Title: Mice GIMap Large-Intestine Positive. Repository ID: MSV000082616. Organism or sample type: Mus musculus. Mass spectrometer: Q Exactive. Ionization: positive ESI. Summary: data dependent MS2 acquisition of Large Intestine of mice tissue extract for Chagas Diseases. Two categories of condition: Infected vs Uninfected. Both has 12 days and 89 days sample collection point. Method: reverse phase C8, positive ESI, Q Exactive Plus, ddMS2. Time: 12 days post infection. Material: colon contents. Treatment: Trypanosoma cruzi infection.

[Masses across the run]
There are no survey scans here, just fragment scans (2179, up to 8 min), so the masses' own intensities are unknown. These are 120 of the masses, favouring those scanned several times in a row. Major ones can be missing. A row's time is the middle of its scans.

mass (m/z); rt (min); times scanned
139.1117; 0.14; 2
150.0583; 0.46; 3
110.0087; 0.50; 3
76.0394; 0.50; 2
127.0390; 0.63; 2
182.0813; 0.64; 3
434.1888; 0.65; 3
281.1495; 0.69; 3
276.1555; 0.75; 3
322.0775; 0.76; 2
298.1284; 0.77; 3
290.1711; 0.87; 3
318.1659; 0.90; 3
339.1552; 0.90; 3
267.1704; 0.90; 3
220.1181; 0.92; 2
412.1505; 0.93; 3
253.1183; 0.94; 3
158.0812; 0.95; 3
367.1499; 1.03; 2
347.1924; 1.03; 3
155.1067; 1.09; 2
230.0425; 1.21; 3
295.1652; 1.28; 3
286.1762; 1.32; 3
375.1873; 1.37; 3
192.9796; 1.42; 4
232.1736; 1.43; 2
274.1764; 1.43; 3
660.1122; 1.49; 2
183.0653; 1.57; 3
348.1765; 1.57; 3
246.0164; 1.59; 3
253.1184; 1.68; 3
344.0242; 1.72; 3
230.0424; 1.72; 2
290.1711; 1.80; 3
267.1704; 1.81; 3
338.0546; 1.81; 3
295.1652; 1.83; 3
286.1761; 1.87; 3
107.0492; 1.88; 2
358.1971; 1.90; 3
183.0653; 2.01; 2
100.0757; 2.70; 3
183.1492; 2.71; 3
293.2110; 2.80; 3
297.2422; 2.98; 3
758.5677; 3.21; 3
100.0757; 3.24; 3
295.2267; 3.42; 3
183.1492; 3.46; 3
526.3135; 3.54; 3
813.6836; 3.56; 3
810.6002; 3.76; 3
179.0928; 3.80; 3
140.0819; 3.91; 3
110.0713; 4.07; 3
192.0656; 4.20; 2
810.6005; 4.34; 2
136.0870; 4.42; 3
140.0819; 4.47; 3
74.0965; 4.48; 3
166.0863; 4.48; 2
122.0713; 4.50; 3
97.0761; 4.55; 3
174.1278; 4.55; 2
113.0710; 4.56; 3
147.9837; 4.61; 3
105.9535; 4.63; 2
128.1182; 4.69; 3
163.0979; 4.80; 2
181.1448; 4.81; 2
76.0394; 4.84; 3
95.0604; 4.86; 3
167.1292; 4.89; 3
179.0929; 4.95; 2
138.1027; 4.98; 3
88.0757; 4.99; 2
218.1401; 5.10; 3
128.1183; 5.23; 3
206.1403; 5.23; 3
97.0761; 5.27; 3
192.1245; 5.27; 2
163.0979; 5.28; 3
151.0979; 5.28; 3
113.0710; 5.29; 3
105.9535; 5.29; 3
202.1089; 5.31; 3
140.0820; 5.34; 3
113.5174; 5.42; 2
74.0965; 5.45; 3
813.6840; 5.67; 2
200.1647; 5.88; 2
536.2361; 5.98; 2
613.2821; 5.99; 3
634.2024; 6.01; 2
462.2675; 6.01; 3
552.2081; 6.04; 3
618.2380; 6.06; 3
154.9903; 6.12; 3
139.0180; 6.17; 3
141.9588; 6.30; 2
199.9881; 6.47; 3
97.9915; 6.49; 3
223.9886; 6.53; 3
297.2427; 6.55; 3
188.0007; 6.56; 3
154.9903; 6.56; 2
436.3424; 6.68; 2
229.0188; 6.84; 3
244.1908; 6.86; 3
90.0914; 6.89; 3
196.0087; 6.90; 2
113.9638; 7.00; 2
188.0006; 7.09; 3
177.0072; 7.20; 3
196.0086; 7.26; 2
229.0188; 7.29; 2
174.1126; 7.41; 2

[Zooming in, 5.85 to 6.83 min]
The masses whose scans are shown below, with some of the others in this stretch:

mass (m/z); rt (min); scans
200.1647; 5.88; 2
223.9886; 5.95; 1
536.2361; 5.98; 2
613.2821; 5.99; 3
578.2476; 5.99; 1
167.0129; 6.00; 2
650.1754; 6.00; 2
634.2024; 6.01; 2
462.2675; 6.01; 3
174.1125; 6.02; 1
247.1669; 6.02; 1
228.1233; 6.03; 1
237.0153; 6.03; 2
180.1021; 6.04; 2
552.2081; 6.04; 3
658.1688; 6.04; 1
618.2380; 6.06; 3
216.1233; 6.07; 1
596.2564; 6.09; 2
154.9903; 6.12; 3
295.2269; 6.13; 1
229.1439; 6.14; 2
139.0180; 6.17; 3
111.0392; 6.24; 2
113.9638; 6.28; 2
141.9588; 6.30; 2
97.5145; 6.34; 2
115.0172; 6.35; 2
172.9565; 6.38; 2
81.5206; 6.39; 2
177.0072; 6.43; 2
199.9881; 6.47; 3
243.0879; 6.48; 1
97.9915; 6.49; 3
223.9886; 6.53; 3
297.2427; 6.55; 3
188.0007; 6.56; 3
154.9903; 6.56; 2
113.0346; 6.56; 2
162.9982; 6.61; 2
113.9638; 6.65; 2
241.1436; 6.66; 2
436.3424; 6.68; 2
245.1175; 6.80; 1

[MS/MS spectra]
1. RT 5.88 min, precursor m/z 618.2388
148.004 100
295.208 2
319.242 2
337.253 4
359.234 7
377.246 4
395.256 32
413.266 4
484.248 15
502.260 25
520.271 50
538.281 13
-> [M+Na]+ of C26H45NO10S2; a weak lead is 3-Sulfocholyltaurine, CC(CCC(=O)NCCS(=O)(=O)O)C1CCC2C3C(O)CC4CC(OS(=O)(=O)O)CCC4(C)C3CC(O)C12C or something close to it. Class: Steroids and steroid derivatives.
Possible structures for C26H45NO10S2 [M+Na]+ (probability): 3-Sulfocholyltaurine, CC(CCC(=O)NCCS(=O)(=O)O)C1CCC2C3C(O)CC4CC(OS(=O)(=O)O)CCC4(C)C3CC(O)C12C: 0.11; CC(CCC(=O)NCCS(=O)(=O)O)C1CCC2C3C(OS(=O)(=O)O)CC4CC(O)CCC4(C)C3CC(O)C12C: 0.09; CC(CCC(=O)NCCS(=O)(=O)O)C1CCC2C3C(OS(=O)(=O)O)C(O)C4CC(O)CCC4(C)C3CCC12C: 0.07; other: 0.73
Peaks: 538.281 C26H45NNaO7S+ loss of SO3; 520.271 C26H43NNaO6S+ loss of H2O4S; 502.260 C25H42O8S+•; 413.266 C24H38NaO4+; 148.004 C2H7NNaO3S+

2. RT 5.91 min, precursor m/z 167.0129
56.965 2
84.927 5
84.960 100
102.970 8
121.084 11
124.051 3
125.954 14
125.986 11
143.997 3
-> Likely inorganic or metal-containing ion.

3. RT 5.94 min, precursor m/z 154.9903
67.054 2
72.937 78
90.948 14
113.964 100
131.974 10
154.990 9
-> Likely inorganic or metal-containing ion.

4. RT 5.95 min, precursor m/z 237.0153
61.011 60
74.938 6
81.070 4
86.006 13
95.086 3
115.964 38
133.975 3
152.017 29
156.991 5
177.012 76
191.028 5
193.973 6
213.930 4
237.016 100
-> Tentatively 2-(4,5-dihydro-1,3-thiazol-2-yl)-1,3-benzothiazol-6-ol, Oc1ccc2nc(C3=NCCS3)sc2c1 (C10H8N2OS2, [M+H]+). Class: Benzothiazoles.
Possible structures for C10H8N2OS2 [M+H]+ (probability): 2-(4,5-dihydro-1,3-thiazol-2-yl)-1,3-benzothiazol-6-ol, Oc1ccc2nc(C3=NCCS3)sc2c1: 0.51; other: 0.49
Peaks: 237.016 C10H9N2OS2+ precursor; 191.028 C9H7N2OS+ loss of CH2S; 177.012 C8H5N2OS+ loss of C2H4S; 152.017 C7H6NOS+ loss of C3H3NS; 86.006 C3H4NS+; 61.011 C2H5S+

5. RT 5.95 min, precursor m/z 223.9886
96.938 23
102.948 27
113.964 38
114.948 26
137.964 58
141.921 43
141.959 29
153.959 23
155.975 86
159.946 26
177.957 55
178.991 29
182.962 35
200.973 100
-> Likely inorganic or metal-containing ion.

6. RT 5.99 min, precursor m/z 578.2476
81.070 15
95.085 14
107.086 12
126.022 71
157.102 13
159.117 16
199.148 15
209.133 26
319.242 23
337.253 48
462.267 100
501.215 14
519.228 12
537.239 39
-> Ion formula probably C26H44NO9S2+.
Peaks: 501.215 C24H37O9S+ loss of C2H7NS; 337.253 C24H33O+; 319.242 C24H31+; 209.133 C16H17+; 199.148 C15H19+; 159.117 C12H15+; 157.102 C12H13+; 126.022 C2H8NO3S+; 107.086 C8H11+; 95.085 C7H11+; 81.070 C6H9+

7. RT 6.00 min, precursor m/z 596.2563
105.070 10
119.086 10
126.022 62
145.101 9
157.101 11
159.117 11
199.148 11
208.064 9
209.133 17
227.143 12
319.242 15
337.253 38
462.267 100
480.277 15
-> Comes out with scan 1, and together they fit one molecule, C26H45NO10S2, as [M+Na]+ there and [M+H]+ here. That would make the ion C26H46NO10S2+.
Peaks: 337.253 C24H33O+; 319.242 C24H31+; 227.143 C16H19O+; 209.133 C16H17+; 208.064 C7H14NO4S+; 199.148 C15H19+; 159.117 C12H15+; 157.101 C12H13+; 145.101 C11H13+; 126.022 C2H8NO3S+; 119.086 C9H11+; 105.070 C8H9+

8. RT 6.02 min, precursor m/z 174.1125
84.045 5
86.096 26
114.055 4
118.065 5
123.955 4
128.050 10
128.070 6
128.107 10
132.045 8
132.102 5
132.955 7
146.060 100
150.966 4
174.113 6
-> Likely formula C8H15NO3 ([M+H]+, ion C8H16NO3+). Some main peaks are unassigned, so the spectrum may be mixed.

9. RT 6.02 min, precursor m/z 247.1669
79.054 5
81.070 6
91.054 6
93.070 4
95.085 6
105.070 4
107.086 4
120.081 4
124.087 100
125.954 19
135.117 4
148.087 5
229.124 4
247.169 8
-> Ion formula probably C12H19N6+.
Peaks: 247.169 C12H19N6+ precursor; 148.087 C8H10N3+ loss of C4H9N3; 124.087 C6H10N3+; 95.085 C7H11+; 93.070 C7H9+; 91.054 C7H7+; 81.070 C6H9+; 79.054 C6H7+

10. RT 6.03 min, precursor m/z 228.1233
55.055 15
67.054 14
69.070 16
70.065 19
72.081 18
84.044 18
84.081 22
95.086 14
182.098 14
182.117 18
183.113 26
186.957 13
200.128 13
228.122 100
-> Ion formula C11H18NO4+; adduct and structure open.
Peaks: 228.122 C11H18NO4+ precursor; 200.128 C10H18NO3+ loss of CO; 182.117 C10H16NO2+ loss of CH2O2; 95.086 C7H11+; 84.081 C5H10N+; 84.044 C4H6NO+; 72.081 C4H10N+; 70.065 C4H8N+; 69.070 C5H9+; 67.054 C5H7+; 55.055 C4H7+

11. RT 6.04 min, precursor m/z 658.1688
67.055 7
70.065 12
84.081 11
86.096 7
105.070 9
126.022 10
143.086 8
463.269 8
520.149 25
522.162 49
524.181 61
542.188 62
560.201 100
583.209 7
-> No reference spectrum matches. No confident formula. Fragments with one fitting formula: 143.086 C11H11+, 105.070 C8H9+, 86.096 C5H12N+, 84.081 C5H10N+, 70.065 C4H8N+, 67.055 C5H7+.

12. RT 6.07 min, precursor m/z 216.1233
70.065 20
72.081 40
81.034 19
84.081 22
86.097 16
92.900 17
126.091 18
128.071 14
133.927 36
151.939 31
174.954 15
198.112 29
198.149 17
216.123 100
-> Ion formula probably C10H18NO4+.
Peaks: 216.123 C10H18NO4+ precursor; 198.112 C10H16NO3+ loss of H2O; 128.071 C6H10NO2+ loss of C4H8O2; 126.091 C7H12NO+ loss of C3H6O3; 86.097 C5H12N+; 84.081 C5H10N+; 81.034 C5H5O+; 72.081 C4H10N+; 70.065 C4H8N+

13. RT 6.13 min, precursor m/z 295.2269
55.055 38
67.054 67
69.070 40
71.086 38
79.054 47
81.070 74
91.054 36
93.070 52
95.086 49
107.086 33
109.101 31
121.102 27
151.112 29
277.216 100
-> A weak lead: FA 18:3;O, C18H30O3, [M+H]+.
Peaks: 277.216 C18H29O2+ loss of H2O; 151.112 C10H15O+; 121.102 C9H13+; 109.101 C8H13+; 107.086 C8H11+; 95.086 C7H11+; 93.070 C7H9+; 91.054 C7H7+; 81.070 C6H9+; 79.054 C6H7+; 71.086 C5H11+; 69.070 C5H9+; 67.054 C5H7+; 55.055 C4H7+

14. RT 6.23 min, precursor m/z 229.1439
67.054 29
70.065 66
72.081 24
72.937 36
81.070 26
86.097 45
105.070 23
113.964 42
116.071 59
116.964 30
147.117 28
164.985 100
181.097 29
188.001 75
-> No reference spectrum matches. No confident formula. Fragments with one fitting formula: 86.097 C5H12N+, 81.070 C6H9+, 72.081 C4H10N+, 70.065 C4H8N+, 67.054 C5H7+. Often a marker: 86.097 (leucine or isoleucine immonium), 70.065 (proline immonium); isomers are possible.

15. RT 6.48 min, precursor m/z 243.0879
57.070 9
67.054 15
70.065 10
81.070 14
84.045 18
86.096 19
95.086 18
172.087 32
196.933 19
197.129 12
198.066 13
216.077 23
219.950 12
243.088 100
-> Tentatively lumichrome, Cc1cc2nc3[nH]c(=O)[nH]c(=O)c3nc2cc1C (C12H10N4O2, [M+H]+).

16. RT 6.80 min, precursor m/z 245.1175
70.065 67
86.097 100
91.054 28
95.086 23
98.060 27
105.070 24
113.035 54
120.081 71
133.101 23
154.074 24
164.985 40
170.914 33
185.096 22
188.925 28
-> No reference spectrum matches. No confident formula. Precursor loses C2H4O2 to 185.096. Fragments with one fitting formula: 133.101 C10H13+, 120.081 C8H10N+, 105.070 C8H9+, 98.060 C5H8NO+, 95.086 C7H11+, 91.054 C7H7+, 86.097 C5H12N+, 70.065 C4H8N+. Often a marker: 120.081 (phenylalanine immonium), 91.054 (benzyl or tropylium), 86.097 (leucine or isoleucine immonium); isomers are possible.

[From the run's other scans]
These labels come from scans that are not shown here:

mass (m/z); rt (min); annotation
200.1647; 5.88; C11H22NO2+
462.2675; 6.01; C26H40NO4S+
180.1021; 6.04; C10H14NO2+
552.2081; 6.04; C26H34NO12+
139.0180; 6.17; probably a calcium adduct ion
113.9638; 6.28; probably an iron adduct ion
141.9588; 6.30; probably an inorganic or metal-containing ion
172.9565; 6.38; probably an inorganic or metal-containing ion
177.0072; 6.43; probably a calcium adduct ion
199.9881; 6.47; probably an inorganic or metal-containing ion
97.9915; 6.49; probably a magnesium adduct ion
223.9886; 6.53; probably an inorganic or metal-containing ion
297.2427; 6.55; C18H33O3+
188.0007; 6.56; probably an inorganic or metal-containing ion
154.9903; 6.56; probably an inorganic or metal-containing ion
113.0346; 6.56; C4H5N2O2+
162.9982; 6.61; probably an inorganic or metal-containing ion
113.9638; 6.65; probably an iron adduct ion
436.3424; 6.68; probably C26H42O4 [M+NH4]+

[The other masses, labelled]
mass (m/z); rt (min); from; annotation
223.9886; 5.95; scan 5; probably an inorganic or metal-containing ion
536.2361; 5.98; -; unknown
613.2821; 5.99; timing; probably [M+NH4]+ of the molecule that gives 618.2380 (tentatively 3-Sulfocholyltaurine or an isomer)
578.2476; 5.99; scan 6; tentatively C26H44NO9S2+
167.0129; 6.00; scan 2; probably an inorganic or metal-containing ion
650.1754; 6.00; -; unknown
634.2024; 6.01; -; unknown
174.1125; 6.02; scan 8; probably C8H15NO3 [M+H]+ (the spectrum may be mixed)
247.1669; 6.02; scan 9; tentatively C12H19N6+
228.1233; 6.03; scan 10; C11H18NO4+
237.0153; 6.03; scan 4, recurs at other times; tentatively 2-(4,5-dihydro-1,3-thiazol-2-yl)-1,3-benzothiazol-6-ol, C10H8N2OS2 [M+H]+ (perhaps background, or a peak's tail)
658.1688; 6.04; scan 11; unknown
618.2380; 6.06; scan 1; tentatively 3-Sulfocholyltaurine or an isomer, C26H45NO10S2 [M+Na]+
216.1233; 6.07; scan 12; tentatively C10H18NO4+
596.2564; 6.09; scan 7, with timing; probably [M+H]+ of the molecule that gives 618.2380 (tentatively 3-Sulfocholyltaurine or an isomer)
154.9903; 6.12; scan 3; probably an inorganic or metal-containing ion
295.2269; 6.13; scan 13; tentatively FA 18:3;O, C18H30O3 [M+H]+
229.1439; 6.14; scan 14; unknown
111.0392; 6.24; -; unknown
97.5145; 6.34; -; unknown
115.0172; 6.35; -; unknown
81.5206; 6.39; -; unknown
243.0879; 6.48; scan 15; tentatively lumichrome, C12H10N4O2 [M+H]+
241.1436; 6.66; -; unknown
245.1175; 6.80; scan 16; unknown

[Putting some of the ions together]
- At 6.06 min, 3 masses probably come from one molecule, tentatively 3-Sulfocholyltaurine or an isomer (C26H45NO10S2): 618.2380 [M+Na]+, 596.2564 [M+H]+ and 613.2821 [M+NH4]+.